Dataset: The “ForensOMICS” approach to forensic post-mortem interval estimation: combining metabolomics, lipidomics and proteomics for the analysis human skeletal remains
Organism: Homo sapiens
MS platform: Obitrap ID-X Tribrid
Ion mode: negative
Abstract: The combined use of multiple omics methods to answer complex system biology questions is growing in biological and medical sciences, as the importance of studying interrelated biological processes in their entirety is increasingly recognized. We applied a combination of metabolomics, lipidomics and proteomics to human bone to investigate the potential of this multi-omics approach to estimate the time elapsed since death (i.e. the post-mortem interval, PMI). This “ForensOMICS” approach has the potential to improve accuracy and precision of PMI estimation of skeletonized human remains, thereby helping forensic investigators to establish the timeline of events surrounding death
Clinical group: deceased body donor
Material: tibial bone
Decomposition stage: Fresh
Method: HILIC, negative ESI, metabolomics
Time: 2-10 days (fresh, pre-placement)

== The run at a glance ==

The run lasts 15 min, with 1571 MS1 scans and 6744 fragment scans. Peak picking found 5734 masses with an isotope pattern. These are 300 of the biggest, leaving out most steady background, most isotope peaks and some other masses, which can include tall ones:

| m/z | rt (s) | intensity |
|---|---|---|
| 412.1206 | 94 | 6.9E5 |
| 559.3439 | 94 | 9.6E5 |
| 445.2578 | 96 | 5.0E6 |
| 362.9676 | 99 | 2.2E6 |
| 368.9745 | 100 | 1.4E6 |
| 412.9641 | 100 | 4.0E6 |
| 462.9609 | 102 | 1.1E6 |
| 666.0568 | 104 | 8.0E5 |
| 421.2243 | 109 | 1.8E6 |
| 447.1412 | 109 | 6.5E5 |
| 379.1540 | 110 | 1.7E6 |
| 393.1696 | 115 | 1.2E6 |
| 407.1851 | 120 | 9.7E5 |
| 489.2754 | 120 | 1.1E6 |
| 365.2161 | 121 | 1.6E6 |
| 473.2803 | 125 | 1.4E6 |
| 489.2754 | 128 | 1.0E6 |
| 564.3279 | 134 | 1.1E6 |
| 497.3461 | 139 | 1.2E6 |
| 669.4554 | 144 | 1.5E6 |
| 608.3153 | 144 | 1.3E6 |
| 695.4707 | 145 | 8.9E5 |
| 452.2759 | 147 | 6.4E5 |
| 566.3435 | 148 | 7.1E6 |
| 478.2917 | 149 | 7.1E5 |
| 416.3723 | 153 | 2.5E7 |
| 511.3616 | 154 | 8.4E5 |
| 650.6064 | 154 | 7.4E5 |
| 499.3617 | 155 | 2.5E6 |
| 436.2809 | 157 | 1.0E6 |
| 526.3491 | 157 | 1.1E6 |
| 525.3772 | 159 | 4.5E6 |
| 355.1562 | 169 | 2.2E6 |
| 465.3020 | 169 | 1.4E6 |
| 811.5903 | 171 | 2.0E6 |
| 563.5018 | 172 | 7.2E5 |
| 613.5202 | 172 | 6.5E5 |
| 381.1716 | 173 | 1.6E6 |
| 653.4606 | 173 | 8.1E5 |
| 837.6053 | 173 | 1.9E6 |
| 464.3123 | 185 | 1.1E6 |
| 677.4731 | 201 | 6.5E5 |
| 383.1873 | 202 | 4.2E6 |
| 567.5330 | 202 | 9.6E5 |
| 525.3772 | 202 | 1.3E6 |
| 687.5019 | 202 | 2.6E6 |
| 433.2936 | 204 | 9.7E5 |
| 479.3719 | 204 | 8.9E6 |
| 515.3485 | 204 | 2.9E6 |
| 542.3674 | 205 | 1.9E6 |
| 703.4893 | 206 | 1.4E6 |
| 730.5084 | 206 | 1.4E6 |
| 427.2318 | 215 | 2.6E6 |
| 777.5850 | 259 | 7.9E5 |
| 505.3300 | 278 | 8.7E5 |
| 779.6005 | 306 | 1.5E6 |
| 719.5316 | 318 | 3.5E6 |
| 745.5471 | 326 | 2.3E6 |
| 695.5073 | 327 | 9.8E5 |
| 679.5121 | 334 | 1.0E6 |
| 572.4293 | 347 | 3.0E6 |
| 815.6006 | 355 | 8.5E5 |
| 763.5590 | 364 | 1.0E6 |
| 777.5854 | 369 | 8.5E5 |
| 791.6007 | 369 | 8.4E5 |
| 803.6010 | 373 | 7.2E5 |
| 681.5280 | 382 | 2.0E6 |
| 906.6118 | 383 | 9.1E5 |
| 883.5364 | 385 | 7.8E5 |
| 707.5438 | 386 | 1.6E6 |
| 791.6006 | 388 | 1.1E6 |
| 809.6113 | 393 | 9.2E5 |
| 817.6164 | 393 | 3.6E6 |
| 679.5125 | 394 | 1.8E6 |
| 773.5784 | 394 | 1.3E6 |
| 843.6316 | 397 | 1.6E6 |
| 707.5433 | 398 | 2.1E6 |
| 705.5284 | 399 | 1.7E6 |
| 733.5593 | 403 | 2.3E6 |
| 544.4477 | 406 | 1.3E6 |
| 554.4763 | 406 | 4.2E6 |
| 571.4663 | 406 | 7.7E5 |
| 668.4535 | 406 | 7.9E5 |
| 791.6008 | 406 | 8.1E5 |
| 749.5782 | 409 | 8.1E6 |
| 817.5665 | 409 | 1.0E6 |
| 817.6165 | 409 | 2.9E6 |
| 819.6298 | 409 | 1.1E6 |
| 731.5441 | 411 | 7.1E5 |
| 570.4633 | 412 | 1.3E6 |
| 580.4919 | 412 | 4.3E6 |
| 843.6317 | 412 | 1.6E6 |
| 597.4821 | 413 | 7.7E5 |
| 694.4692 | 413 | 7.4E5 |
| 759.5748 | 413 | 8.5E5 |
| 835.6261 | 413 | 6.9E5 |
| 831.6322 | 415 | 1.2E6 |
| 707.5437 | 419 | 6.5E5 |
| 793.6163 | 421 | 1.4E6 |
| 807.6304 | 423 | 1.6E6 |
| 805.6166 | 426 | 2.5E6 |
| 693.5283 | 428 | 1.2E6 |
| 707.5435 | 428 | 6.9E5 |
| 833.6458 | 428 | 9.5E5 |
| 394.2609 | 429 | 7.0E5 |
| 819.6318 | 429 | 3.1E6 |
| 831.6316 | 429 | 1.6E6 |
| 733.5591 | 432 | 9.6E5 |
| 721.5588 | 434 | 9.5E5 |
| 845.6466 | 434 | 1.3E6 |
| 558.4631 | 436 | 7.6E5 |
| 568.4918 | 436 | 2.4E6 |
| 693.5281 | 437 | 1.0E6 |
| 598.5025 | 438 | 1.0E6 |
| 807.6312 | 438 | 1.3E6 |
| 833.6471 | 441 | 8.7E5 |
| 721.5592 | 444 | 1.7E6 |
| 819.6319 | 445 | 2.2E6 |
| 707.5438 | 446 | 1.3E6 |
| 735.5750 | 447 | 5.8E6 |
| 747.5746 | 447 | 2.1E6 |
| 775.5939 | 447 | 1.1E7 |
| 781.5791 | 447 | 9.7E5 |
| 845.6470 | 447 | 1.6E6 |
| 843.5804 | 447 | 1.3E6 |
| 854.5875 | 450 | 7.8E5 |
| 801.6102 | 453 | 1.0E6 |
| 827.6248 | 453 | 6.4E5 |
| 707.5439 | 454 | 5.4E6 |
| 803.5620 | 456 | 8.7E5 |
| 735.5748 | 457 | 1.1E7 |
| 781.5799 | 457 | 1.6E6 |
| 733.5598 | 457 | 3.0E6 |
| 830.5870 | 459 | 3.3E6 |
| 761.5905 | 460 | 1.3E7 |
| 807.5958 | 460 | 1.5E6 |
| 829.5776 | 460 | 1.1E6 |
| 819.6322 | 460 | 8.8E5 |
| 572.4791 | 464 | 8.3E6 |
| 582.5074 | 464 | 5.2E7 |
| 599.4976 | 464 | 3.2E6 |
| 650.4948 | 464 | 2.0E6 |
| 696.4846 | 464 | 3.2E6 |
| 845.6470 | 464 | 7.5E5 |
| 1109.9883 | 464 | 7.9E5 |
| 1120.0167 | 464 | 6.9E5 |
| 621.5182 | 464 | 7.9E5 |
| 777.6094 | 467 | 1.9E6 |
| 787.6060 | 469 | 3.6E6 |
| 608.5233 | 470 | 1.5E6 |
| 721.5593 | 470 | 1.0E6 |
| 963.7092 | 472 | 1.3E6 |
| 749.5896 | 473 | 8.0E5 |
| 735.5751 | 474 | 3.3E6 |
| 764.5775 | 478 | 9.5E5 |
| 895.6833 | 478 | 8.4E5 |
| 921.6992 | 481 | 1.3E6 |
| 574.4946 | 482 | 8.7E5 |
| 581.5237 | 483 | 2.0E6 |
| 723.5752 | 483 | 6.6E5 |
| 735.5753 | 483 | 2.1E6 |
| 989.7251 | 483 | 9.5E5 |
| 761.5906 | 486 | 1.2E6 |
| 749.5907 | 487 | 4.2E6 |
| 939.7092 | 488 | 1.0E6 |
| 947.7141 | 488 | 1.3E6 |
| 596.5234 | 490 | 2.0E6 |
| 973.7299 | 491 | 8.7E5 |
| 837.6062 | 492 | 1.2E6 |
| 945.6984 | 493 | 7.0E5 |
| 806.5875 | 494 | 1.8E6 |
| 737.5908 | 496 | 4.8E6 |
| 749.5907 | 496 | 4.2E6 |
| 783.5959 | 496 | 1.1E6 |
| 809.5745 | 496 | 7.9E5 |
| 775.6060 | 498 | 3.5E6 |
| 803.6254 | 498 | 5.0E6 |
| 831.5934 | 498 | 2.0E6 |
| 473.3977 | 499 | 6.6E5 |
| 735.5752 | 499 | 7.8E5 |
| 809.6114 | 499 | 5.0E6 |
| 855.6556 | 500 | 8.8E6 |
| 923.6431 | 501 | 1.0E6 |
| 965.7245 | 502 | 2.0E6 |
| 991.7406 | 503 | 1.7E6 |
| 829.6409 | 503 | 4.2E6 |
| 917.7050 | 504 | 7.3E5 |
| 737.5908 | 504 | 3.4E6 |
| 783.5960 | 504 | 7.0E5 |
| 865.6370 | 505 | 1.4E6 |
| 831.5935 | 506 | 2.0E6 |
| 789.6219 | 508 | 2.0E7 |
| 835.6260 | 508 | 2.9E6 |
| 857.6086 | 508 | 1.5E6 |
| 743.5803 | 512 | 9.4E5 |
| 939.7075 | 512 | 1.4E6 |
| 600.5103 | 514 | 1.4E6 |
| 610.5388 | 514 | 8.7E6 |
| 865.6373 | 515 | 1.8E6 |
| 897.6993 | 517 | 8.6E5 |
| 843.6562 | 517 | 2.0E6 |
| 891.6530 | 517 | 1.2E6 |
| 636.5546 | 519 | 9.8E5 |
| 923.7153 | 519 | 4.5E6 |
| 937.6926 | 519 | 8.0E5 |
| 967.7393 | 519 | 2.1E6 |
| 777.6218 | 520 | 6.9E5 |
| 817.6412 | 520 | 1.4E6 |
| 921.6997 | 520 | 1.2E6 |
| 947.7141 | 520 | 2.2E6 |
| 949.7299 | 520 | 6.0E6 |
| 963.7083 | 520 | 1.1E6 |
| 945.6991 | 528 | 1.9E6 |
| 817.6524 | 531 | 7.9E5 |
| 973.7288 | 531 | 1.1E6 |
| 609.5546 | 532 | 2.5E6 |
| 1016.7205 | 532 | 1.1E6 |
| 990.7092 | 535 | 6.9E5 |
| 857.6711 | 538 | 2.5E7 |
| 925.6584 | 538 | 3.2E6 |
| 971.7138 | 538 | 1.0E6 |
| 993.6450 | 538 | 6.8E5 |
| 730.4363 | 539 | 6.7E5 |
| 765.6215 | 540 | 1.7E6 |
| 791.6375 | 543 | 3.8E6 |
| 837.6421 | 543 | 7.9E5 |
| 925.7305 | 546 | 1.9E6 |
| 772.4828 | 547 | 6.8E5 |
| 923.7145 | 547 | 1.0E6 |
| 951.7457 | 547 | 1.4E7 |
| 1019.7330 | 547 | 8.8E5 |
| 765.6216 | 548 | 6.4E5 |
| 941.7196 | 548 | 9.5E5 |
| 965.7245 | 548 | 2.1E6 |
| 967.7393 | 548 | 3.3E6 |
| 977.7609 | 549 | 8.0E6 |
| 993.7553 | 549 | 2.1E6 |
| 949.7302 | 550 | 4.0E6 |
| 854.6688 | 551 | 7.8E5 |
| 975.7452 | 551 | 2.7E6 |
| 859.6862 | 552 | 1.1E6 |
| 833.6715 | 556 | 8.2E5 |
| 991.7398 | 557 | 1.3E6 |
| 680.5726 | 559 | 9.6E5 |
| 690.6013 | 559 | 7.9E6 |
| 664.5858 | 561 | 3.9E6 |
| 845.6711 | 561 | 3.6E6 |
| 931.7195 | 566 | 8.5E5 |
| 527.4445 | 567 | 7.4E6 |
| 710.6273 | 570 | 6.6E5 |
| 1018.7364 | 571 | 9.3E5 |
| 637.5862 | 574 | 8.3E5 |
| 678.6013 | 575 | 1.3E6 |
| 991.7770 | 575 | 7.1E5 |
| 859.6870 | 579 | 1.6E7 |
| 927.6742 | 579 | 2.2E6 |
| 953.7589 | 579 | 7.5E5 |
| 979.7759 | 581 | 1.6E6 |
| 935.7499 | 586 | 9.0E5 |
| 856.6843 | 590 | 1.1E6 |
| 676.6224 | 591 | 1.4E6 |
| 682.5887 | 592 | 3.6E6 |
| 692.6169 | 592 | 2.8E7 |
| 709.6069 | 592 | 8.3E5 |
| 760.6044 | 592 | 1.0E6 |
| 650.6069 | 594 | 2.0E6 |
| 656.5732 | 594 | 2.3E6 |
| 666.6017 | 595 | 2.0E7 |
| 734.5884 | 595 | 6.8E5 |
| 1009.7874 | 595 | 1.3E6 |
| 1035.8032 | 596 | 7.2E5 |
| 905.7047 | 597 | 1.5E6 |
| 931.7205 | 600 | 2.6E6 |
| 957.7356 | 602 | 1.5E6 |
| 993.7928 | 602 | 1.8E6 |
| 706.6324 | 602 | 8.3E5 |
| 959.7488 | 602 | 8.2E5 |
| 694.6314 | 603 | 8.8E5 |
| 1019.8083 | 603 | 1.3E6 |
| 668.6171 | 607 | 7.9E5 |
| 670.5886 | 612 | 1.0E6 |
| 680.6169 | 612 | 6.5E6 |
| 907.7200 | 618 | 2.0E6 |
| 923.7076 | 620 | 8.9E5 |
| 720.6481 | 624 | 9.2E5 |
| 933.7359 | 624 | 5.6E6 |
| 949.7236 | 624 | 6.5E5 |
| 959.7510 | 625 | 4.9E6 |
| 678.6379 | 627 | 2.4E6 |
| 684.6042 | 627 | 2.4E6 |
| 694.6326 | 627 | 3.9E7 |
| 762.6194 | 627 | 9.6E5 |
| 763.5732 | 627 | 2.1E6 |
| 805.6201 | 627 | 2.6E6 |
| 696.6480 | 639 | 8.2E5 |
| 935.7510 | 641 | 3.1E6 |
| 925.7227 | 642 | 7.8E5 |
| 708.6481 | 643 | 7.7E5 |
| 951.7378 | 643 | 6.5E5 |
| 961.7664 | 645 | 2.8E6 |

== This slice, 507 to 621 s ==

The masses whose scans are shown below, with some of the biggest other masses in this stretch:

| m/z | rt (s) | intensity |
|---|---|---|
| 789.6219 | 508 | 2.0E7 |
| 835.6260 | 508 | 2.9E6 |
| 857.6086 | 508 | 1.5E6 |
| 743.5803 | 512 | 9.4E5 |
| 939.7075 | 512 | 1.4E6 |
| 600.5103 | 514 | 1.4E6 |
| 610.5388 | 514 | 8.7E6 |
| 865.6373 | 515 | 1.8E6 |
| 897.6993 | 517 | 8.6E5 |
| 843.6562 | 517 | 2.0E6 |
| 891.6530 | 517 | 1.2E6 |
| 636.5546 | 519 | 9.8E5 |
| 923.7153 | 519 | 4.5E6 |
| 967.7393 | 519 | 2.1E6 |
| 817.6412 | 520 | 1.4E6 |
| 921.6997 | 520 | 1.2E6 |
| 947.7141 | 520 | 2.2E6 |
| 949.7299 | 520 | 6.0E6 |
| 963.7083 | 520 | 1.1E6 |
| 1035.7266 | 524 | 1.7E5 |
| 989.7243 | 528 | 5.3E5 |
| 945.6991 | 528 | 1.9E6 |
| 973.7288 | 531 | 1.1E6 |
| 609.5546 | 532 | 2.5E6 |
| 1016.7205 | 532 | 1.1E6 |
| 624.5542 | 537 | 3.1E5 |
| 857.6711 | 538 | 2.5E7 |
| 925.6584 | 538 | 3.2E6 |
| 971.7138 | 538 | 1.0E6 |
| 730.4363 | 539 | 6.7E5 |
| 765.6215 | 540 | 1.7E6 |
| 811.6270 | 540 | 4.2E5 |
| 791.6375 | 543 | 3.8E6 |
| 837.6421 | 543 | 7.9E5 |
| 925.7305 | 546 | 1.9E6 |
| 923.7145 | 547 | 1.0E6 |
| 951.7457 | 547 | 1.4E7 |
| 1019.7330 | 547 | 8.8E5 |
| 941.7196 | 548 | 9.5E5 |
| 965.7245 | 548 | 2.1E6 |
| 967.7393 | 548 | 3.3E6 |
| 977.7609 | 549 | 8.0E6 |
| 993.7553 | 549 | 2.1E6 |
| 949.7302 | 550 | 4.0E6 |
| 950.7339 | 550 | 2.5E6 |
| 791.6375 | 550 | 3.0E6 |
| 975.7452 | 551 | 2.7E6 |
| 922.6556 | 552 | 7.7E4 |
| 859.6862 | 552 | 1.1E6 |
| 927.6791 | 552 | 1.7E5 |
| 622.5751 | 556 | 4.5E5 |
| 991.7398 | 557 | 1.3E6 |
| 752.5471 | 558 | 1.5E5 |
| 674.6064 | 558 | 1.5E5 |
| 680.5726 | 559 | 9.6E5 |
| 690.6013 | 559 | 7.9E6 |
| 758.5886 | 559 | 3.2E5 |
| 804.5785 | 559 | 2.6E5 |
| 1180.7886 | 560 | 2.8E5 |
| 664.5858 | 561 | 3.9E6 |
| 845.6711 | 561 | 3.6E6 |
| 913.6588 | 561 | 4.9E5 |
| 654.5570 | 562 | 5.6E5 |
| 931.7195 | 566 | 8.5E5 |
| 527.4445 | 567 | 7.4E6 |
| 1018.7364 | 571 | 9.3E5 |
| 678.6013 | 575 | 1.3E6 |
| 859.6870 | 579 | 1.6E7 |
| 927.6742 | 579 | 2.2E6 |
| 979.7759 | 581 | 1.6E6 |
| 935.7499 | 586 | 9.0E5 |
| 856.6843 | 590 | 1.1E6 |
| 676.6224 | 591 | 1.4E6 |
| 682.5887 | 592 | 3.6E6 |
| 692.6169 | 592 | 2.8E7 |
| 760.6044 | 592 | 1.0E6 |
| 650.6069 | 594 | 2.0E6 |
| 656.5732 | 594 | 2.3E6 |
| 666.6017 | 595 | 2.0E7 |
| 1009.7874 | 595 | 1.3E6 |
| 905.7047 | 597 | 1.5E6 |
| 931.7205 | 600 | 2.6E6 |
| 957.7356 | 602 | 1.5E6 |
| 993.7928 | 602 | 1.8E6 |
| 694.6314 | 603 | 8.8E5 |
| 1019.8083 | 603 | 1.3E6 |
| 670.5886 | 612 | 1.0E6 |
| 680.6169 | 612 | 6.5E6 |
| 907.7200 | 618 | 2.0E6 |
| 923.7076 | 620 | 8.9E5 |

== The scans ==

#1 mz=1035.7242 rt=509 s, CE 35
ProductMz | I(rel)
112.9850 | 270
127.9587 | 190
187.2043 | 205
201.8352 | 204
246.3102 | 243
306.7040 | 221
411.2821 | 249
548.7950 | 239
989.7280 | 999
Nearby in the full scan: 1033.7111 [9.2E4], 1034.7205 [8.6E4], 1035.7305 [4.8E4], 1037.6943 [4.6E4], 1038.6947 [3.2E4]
Tentative composition C59H104O12P-.

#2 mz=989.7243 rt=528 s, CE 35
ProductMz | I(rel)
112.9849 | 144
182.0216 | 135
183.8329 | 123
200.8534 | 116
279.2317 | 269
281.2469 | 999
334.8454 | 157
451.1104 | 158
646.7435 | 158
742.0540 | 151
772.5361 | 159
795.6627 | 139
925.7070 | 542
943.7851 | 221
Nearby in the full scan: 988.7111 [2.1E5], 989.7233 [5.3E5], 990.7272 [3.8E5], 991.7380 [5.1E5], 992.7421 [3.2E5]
Precursor loses CH2O2 + H2O to 925.7070. No formula scored well. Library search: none.

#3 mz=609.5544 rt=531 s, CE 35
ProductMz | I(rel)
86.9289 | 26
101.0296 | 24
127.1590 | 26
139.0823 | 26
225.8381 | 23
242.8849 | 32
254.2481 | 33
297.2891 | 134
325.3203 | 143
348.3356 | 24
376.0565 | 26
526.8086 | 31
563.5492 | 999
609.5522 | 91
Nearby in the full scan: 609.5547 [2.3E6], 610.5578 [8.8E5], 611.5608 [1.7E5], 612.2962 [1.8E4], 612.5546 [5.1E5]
Composition C37H73N2O4-; not identified further.
Assigned peaks:
297.2891 = C18H37N2O-
325.3203 = C20H41N2O-
563.5492 = C36H71N2O2-
609.5522 = precursor

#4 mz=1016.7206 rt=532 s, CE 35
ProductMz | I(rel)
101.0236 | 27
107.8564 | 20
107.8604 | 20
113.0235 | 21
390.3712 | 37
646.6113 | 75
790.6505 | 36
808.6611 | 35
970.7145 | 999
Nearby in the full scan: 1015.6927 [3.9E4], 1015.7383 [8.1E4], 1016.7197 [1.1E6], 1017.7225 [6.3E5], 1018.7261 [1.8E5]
Composition C55H102NO15-; not identified further.
Assigned peaks:
646.6113 = C42H80NO3-
970.7145 = C54H100NO13-

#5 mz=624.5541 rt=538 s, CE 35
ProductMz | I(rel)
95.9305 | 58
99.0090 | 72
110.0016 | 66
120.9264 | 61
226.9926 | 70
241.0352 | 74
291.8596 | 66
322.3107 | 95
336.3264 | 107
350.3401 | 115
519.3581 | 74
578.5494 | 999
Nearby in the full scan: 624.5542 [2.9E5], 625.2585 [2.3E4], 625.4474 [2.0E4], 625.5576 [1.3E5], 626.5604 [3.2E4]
Composition C38H74NO5-; not identified further.
Assigned peaks:
99.0090 = C4H3O3-
322.3107 = C21H40NO-
336.3264 = C22H42NO-
350.3401 = C23H44NO-
578.5494 = C37H72NO3-

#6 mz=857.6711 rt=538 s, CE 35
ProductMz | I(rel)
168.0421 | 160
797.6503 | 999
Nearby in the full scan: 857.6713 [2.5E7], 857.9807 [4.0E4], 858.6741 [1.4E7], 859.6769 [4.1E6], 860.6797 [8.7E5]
Lipid SM 42:2;O2 (C47H93N2O6P, [M+HCOO]-); chains and positions are not fixed.
Assigned peaks:
168.0421 = C4H11NO4P-
797.6503 = C46H90N2O6P-

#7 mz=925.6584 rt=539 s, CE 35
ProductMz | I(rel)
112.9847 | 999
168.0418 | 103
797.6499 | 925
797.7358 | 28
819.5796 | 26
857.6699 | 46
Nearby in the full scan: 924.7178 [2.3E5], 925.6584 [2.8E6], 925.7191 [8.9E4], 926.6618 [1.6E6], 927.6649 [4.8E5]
Comes out with scan 6, and together they fit one molecule, C47H93N2O6P, as [M+HCOO]- there and [M+HCOO+HCOONa]- here. That would make the ion C49H95N2NaO10P-.
Assigned peaks:
112.9847 = C2H2NaO4-

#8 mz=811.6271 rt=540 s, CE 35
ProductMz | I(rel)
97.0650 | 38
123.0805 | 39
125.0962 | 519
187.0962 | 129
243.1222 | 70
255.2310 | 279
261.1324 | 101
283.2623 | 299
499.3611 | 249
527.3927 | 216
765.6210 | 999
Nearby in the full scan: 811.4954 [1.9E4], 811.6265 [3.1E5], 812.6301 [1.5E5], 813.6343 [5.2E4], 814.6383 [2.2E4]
Composition C47H87O10-; not identified further.
Assigned peaks:
125.0962 = C8H13O-
187.0962 = C9H15O4-
243.1222 = C12H19O5-
255.2310 = C16H31O2-
261.1324 = C12H21O6-
283.2623 = C18H35O2-
499.3611 = C28H51O7-
527.3927 = C30H55O7-
765.6210 = C46H85O8-

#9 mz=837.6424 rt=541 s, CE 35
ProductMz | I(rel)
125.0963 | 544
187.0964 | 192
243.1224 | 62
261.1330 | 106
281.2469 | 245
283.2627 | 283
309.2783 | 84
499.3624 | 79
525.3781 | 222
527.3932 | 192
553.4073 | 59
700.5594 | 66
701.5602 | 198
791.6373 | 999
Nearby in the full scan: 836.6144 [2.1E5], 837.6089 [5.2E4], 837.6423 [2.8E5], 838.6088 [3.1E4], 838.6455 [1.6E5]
Composition C49H89O10-; not identified further. Class: Glycerolipids.
Assigned peaks:
125.0963 = C8H13O-
187.0964 = C9H15O4-
243.1224 = C12H19O5-
261.1330 = C12H21O6-
281.2469 = C18H33O2-
283.2627 = C18H35O2-
309.2783 = C20H37O2-
499.3624 = C28H51O7-
525.3781 = C30H53O7-
527.3932 = C30H55O7-
553.4073 = C32H57O7-
701.5602 = C40H77O9-
791.6373 = C48H87O8-

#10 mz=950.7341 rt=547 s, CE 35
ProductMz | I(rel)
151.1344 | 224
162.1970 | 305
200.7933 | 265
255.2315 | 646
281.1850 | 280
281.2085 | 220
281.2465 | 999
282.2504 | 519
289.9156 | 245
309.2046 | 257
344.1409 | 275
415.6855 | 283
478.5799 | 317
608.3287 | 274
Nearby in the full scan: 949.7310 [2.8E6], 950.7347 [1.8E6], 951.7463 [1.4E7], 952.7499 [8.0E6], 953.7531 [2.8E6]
Tentative composition C56H101O11-. The selected precursor is its M+1 isotope peak.

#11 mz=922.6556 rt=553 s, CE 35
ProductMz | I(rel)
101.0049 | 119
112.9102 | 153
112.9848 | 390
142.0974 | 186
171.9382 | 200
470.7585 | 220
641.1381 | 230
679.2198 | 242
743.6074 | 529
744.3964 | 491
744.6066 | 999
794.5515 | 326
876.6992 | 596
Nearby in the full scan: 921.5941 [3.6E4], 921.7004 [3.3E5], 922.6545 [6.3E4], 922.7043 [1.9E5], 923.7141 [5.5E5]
Tentative composition C52H93NO10P-. A better scan would help confirm this. Some main peaks are unassigned, so the spectrum may be mixed. The spectrum may be mixed.

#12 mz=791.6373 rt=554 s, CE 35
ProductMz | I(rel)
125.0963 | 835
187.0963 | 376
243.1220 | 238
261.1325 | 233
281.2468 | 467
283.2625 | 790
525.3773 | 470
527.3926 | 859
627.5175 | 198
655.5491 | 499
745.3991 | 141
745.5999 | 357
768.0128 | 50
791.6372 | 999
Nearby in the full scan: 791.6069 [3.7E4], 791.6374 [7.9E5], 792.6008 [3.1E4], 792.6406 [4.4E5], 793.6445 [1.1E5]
Ion C48H87O8-, likely [M-H]- of C48H88O8; structure open. Class: Glycerolipids.
Assigned peaks:
125.0963 = C8H13O-
187.0963 = C9H15O4-
243.1220 = C12H19O5-
261.1325 = C12H21O6-
281.2468 = C18H33O2-
283.2625 = C18H35O2-
525.3773 = C30H53O7-
527.3926 = C30H55O7-
627.5175 = C37H71O7-
655.5491 = C39H75O7-
745.5999 = C46H81O7-
791.6372 = precursor

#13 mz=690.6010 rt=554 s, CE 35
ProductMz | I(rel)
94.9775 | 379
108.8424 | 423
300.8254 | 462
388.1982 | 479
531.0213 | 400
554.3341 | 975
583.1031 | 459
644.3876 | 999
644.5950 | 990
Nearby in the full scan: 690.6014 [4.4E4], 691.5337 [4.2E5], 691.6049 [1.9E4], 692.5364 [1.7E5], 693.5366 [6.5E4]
Composition C43H80NO5-; not identified further. A better scan would help confirm this. Some main peaks are unassigned, so the spectrum may be mixed.

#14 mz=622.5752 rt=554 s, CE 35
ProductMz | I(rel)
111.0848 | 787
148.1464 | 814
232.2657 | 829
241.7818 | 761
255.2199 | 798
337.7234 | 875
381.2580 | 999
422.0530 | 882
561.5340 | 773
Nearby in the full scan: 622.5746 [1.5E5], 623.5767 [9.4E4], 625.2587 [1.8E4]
Tentative composition C39H76NO4-. A better scan would help confirm this. Some main peaks are unassigned, so the spectrum may be mixed.

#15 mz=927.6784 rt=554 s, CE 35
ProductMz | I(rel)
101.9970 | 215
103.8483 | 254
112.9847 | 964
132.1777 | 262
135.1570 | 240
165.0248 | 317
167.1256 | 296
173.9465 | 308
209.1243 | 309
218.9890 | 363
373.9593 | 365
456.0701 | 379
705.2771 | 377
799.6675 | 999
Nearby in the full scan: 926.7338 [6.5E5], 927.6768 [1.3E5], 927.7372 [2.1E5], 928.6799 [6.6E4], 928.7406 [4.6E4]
Tentative composition C49H97N2NaO10P-. This ion alone may not settle the call. The spectrum may be mixed.

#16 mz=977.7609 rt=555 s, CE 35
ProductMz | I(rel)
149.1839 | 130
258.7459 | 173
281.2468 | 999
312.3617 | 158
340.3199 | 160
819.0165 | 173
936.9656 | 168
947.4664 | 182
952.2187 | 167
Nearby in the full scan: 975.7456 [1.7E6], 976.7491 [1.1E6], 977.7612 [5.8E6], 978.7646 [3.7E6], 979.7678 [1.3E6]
Tentative composition C65H101O6-.

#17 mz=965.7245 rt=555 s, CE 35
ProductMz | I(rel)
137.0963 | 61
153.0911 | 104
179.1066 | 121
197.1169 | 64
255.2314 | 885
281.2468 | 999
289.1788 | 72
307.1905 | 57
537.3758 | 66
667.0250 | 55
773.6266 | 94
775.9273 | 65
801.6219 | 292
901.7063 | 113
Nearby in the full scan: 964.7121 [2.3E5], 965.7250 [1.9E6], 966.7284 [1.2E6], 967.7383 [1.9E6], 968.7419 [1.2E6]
Tentative composition C56H101O12-.
Assigned peaks:
137.0963 = C9H13O-
153.0911 = C9H13O2-
179.1066 = C11H15O2-
197.1169 = C11H17O3-
255.2314 = C16H31O2-
281.2468 = C18H33O2-
289.1788 = C18H25O3-
307.1905 = C18H27O4-
537.3758 = C31H53O7-
773.6266 = C48H85O7-
801.6219 = C49H85O8-
901.7063 = C55H97O9-

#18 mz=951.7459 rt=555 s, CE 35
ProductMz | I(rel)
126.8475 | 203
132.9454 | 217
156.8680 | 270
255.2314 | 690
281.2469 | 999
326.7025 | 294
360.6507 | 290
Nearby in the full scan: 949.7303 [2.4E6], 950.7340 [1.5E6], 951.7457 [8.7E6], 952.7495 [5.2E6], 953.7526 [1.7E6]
Tentative composition C56H101O11-.

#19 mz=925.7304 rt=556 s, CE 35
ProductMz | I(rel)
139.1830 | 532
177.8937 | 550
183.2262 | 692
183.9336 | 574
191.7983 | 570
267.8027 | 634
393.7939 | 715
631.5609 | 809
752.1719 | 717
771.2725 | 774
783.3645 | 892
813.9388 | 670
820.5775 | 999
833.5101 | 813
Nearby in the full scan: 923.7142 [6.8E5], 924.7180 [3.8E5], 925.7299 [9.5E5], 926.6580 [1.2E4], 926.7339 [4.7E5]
Tentative composition C61H97O6-. A better scan would help confirm this. Some main peaks are unassigned, so the spectrum may be mixed.

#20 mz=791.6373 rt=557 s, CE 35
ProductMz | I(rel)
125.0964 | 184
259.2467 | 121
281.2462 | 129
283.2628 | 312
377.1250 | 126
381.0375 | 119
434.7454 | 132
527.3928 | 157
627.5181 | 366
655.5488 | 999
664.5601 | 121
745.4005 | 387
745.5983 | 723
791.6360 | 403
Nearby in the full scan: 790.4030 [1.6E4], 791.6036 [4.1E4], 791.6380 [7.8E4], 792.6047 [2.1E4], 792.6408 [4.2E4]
Ion C48H87O8-, likely [M-H]- of C48H88O8; structure open. A better scan would help confirm this.
Assigned peaks:
125.0964 = C8H13O-
281.2462 = C18H33O2-
283.2628 = C18H35O2-
527.3928 = C30H55O7-
627.5181 = C37H71O7-
655.5488 = C39H75O7-
745.5983 = C46H81O7-
791.6360 = precursor

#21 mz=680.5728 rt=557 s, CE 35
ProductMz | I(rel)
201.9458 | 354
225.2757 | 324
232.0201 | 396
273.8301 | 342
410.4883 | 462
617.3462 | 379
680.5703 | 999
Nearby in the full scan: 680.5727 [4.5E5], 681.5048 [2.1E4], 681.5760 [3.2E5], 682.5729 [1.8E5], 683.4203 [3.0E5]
Appears at about the same time as scan 13, and the two masses fit one molecule, C42H79NO3, as [M+HCOO]- there and [M+Cl]- here. From this scan alone: Likely inorganic or metal-containing ion. A better scan would help confirm this.

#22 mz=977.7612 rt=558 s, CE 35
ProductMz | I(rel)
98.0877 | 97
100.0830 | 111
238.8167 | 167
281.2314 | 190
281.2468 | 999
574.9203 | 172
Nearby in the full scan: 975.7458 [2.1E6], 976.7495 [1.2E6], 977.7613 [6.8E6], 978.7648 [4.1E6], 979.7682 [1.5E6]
Tentative composition C65H101O6-.
Assigned peaks:
281.2468 = C18H33O2-

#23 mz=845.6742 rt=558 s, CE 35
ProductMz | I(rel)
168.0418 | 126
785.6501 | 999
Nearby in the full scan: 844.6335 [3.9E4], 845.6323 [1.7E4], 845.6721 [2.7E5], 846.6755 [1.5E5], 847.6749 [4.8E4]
Lipid SM 41:1;O2 (C46H93N2O6P, [M+HCOO]-); chains and positions are not fixed.
Assigned peaks:
168.0418 = C4H11NO4P-
785.6501 = C45H90N2O6P-

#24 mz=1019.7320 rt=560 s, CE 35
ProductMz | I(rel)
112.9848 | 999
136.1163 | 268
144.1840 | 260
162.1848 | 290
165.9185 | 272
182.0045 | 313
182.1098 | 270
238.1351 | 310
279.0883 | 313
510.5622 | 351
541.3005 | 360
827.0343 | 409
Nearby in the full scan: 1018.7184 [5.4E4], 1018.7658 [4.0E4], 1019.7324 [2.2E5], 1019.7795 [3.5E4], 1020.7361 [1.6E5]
Tentative composition C59H103O13-. This ion alone may not settle the call. Some main peaks are unassigned, so the spectrum may be mixed.

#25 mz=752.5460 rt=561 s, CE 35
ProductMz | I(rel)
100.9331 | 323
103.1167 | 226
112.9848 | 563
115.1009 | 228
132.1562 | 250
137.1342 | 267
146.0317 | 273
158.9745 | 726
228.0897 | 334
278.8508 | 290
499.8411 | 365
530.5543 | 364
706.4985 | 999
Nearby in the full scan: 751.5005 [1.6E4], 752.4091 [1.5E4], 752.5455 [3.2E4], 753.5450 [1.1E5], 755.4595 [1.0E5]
Precursor loses C2H6O to 706.4985. No formula scored well. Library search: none.

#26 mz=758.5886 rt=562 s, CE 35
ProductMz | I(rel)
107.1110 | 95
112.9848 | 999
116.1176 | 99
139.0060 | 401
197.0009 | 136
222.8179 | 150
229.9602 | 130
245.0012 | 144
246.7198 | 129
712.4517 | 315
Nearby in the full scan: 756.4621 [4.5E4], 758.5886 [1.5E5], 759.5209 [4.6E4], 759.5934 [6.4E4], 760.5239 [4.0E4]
Appears at about the same time as scan 13, and together they fit one molecule, C42H79NO3, as [M+HCOO]- there and [M+HCOO+HCOONa]- here. The ion is then C44H81NNaO7-.

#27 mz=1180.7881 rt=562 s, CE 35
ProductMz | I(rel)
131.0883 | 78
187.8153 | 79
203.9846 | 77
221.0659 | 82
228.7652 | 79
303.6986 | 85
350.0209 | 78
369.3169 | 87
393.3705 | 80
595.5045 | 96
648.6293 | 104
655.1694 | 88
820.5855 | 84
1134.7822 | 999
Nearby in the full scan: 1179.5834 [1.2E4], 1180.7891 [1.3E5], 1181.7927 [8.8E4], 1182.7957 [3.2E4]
Tentative composition C61H114NO20-. A better scan would help confirm this.
Assigned peaks:
221.0659 = C8H13O7-
369.3169 = C26H41O-
393.3705 = C26H49O2-
1134.7822 = C60H112NO18-

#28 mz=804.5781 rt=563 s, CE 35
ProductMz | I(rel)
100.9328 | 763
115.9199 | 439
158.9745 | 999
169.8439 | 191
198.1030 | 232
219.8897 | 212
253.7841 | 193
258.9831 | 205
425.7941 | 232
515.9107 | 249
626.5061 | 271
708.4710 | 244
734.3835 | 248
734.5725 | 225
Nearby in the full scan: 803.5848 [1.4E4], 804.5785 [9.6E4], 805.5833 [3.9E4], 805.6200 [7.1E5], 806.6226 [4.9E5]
Tentative composition C42H82ClF3NO7-. This ion alone may not settle the call. Some main peaks are unassigned, so the spectrum may be mixed.

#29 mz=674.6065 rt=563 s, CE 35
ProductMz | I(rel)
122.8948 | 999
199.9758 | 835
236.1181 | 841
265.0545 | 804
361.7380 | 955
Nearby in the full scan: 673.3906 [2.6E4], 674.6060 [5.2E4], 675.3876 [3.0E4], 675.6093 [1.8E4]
Likely inorganic or metal-containing ion.

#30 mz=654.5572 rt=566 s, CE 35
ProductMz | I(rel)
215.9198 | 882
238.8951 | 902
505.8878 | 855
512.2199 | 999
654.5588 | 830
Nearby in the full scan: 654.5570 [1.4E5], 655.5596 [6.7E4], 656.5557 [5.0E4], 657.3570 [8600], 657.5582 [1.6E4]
Likely inorganic or metal-containing ion.

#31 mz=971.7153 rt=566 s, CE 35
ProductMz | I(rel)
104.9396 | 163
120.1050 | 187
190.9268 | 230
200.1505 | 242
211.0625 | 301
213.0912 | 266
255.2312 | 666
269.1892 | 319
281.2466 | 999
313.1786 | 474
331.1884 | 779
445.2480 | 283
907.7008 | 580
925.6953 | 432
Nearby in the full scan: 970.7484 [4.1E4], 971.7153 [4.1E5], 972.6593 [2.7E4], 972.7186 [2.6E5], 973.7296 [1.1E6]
Tentative composition C56H100NaO11-. This ion alone may not settle the call.
Assigned peaks:
213.0912 = C14H13O2-
255.2312 = C16H31O2-
907.7008 = C55H96NaO8-

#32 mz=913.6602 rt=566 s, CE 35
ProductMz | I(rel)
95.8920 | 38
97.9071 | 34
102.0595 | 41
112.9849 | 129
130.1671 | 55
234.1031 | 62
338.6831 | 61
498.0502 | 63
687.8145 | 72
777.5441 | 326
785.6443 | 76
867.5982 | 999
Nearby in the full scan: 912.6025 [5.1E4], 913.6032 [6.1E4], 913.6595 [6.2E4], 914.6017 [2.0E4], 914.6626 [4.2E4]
Appears at about the same time as scan 23, and together they fit one molecule, C46H93N2O6P, as [M+HCOO]- there and [M+HCOO+HCOONa]- here. The ion is then C48H95N2NaO10P-.
Assigned peaks:
112.9849 = C2H2NaO4-
867.5982 = C47H89NaO10P-

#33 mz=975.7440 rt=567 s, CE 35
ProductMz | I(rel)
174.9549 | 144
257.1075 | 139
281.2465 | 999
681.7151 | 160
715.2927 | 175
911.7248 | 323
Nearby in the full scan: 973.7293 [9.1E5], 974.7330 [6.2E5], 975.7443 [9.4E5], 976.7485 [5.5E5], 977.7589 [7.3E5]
Tentative composition C58H101O11-. The selected precursor is its M+2 isotope peak.

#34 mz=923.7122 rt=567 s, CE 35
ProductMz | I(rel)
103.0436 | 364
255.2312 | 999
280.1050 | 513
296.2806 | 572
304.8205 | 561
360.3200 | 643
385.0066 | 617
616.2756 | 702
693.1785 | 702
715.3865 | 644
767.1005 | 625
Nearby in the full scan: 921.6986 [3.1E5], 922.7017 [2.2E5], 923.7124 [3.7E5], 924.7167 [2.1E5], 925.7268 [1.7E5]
Tentative composition C61H95O6-. Some main peaks are unassigned, so the spectrum may be mixed.

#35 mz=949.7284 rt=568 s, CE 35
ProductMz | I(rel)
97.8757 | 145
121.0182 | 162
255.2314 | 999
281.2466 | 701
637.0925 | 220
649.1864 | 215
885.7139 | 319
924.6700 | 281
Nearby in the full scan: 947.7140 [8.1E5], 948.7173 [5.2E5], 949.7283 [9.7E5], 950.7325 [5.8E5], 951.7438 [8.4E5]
Tentative composition C56H101O11-. Class: Glycerolipids. A better scan would help confirm this.
Assigned peaks:
255.2314 = C16H31O2-
281.2466 = C18H33O2-
885.7139 = C55H97O8-

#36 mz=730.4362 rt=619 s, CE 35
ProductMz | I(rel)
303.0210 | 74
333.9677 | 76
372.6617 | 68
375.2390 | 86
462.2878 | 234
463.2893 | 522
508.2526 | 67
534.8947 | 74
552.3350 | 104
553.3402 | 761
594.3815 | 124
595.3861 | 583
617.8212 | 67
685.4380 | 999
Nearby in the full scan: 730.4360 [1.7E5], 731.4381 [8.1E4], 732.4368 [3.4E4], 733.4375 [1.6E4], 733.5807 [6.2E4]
Formula candidates: C37H64NO13- 0.50. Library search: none.

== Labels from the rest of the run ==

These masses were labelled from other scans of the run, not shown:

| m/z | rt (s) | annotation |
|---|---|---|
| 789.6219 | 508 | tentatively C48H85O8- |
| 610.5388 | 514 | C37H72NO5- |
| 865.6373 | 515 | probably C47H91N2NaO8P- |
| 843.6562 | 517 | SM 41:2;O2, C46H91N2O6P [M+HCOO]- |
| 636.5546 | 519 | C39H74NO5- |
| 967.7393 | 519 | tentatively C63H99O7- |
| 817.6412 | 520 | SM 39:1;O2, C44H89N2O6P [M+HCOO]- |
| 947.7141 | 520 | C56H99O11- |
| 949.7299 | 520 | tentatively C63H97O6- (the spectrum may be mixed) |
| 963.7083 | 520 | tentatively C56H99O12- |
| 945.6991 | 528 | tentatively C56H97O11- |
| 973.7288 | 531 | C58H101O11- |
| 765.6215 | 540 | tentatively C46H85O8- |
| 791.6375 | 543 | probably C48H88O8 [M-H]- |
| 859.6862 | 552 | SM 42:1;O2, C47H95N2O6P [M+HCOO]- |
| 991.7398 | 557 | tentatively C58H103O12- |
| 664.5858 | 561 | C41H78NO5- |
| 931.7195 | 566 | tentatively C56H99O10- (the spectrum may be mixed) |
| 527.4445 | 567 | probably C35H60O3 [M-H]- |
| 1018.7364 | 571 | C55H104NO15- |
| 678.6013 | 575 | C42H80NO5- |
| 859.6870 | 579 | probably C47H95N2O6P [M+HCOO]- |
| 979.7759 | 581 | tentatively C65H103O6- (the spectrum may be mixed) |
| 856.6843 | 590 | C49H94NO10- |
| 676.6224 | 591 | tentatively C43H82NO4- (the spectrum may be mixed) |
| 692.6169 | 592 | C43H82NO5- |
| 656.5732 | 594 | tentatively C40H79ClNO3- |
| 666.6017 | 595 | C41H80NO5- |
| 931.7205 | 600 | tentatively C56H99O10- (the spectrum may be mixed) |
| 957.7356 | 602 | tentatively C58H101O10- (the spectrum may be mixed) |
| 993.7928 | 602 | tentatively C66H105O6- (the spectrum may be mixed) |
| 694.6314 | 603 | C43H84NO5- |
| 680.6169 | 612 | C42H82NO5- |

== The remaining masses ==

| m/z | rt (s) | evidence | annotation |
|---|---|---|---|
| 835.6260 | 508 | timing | probably [M+HCOO]- of the molecule that gives 789.6219 (tentatively C48H86O8) |
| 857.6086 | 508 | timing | probably [M-H+HCOONa]- of the molecule that gives 789.6219 (tentatively C48H86O8) |
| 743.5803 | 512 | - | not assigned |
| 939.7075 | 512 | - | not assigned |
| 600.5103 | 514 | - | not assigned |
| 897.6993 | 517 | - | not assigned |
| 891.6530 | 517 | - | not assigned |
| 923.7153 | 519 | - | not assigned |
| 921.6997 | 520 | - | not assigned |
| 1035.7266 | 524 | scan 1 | tentatively C59H104O12P- |
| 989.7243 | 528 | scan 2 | not assigned |
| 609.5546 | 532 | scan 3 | C37H73N2O4- |
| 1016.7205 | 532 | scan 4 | C55H102NO15- |
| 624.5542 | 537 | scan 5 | C38H74NO5- |
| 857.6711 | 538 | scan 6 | SM 42:2;O2, C47H93N2O6P [M+HCOO]- |
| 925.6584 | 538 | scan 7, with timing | probably [M+HCOO+HCOONa]- of the molecule that gives 857.6711 (SM 42:2;O2) |
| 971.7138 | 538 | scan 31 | tentatively C56H100NaO11- |
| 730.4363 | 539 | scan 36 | not assigned |
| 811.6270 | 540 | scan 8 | C47H87O10- |
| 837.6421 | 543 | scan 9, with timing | probably [M+HCOO]- of the molecule that gives 791.6375 (C48H88O8) |
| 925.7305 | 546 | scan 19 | tentatively C61H97O6- (the spectrum may be mixed) |
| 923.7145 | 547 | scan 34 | tentatively C61H95O6- (the spectrum may be mixed) |
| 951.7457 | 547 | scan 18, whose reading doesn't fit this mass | not assigned |
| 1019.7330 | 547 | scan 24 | tentatively C59H103O13- (the spectrum may be mixed) |
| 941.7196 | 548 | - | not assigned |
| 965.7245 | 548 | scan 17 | tentatively C56H101O12- |
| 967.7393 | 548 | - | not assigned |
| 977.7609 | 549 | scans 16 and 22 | tentatively C65H101O6- |
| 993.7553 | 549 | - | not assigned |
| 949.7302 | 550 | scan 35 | tentatively C56H101O11- |
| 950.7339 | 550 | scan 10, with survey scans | probably an isotope peak of 949.7302 |
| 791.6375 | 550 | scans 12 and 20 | probably C48H88O8 [M-H]- |
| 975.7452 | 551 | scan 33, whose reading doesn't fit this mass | not assigned |
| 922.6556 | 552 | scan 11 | tentatively C52H93NO10P- (the spectrum may be mixed) |
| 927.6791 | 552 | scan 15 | tentatively C49H97N2NaO10P- (the spectrum may be mixed) |
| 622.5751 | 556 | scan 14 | tentatively C39H76NO4- (the spectrum may be mixed) |
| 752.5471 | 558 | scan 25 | not assigned |
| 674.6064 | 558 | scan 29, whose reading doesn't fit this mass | not assigned |
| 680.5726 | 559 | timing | probably [M+Cl]- of the molecule that gives 690.6013 (C42H79NO3) |
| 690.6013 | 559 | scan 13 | probably C43H80NO5- (the spectrum may be mixed), which with 680.5726 and 758.5886 fits [M+HCOO]- of C42H79NO3 |
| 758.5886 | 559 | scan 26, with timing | probably [M+HCOO+HCOONa]- of the molecule that gives 690.6013 (C42H79NO3) |
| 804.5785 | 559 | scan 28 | tentatively C42H82ClF3NO7- (the spectrum may be mixed) |
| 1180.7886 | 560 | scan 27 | tentatively C61H114NO20- |
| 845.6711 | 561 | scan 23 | SM 41:1;O2, C46H93N2O6P [M+HCOO]- |
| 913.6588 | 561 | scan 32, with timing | probably [M+HCOO+HCOONa]- of the molecule that gives 845.6711 (SM 41:1;O2) |
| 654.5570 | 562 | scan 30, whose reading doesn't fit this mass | not assigned |
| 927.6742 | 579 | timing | probably [M+HCOO+HCOONa]- of the molecule that gives 859.6870 (C47H95N2O6P) |
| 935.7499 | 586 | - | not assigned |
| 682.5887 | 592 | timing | probably [M+Cl]- of the molecule that gives 692.6169 (C42H81NO3) |
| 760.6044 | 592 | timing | probably [M+HCOO+HCOONa]- of the molecule that gives 692.6169 (C42H81NO3) |
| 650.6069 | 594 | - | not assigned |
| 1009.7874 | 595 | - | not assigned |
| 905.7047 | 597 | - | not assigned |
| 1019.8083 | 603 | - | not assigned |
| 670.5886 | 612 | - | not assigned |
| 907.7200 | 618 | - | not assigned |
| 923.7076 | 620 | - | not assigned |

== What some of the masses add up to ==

- At 508 s, 3 masses probably come from one molecule, C48H86O8: 789.6219 [M-H]-, 835.6260 [M+HCOO]- and 857.6086 [M-H+HCOONa]-.
- At 538 s, 2 masses probably come from one molecule, SM 42:2;O2 (C47H93N2O6P): 857.6711 [M+HCOO]- and 925.6584 [M+HCOO+HCOONa]-.
- At 543 s, 2 masses probably come from one molecule, C48H88O8: 791.6375 [M-H]- and 837.6421 [M+HCOO]-.
- At 559 s, 3 masses probably come from one molecule, C42H79NO3: 690.6013 [M+HCOO]-, 680.5726 [M+Cl]- and 758.5886 [M+HCOO+HCOONa]-.
- At 561 s, 2 masses probably come from one molecule, SM 41:1;O2 (C46H93N2O6P): 845.6711 [M+HCOO]- and 913.6588 [M+HCOO+HCOONa]-.
- At 579 s, 2 masses probably come from one molecule, C47H95N2O6P: 859.6870 [M+HCOO]- and 927.6742 [M+HCOO+HCOONa]-.
- At 592 s, 3 masses probably come from one molecule, C42H81NO3: 692.6169 [M+HCOO]-, 682.5887 [M+Cl]- and 760.6044 [M+HCOO+HCOONa]-.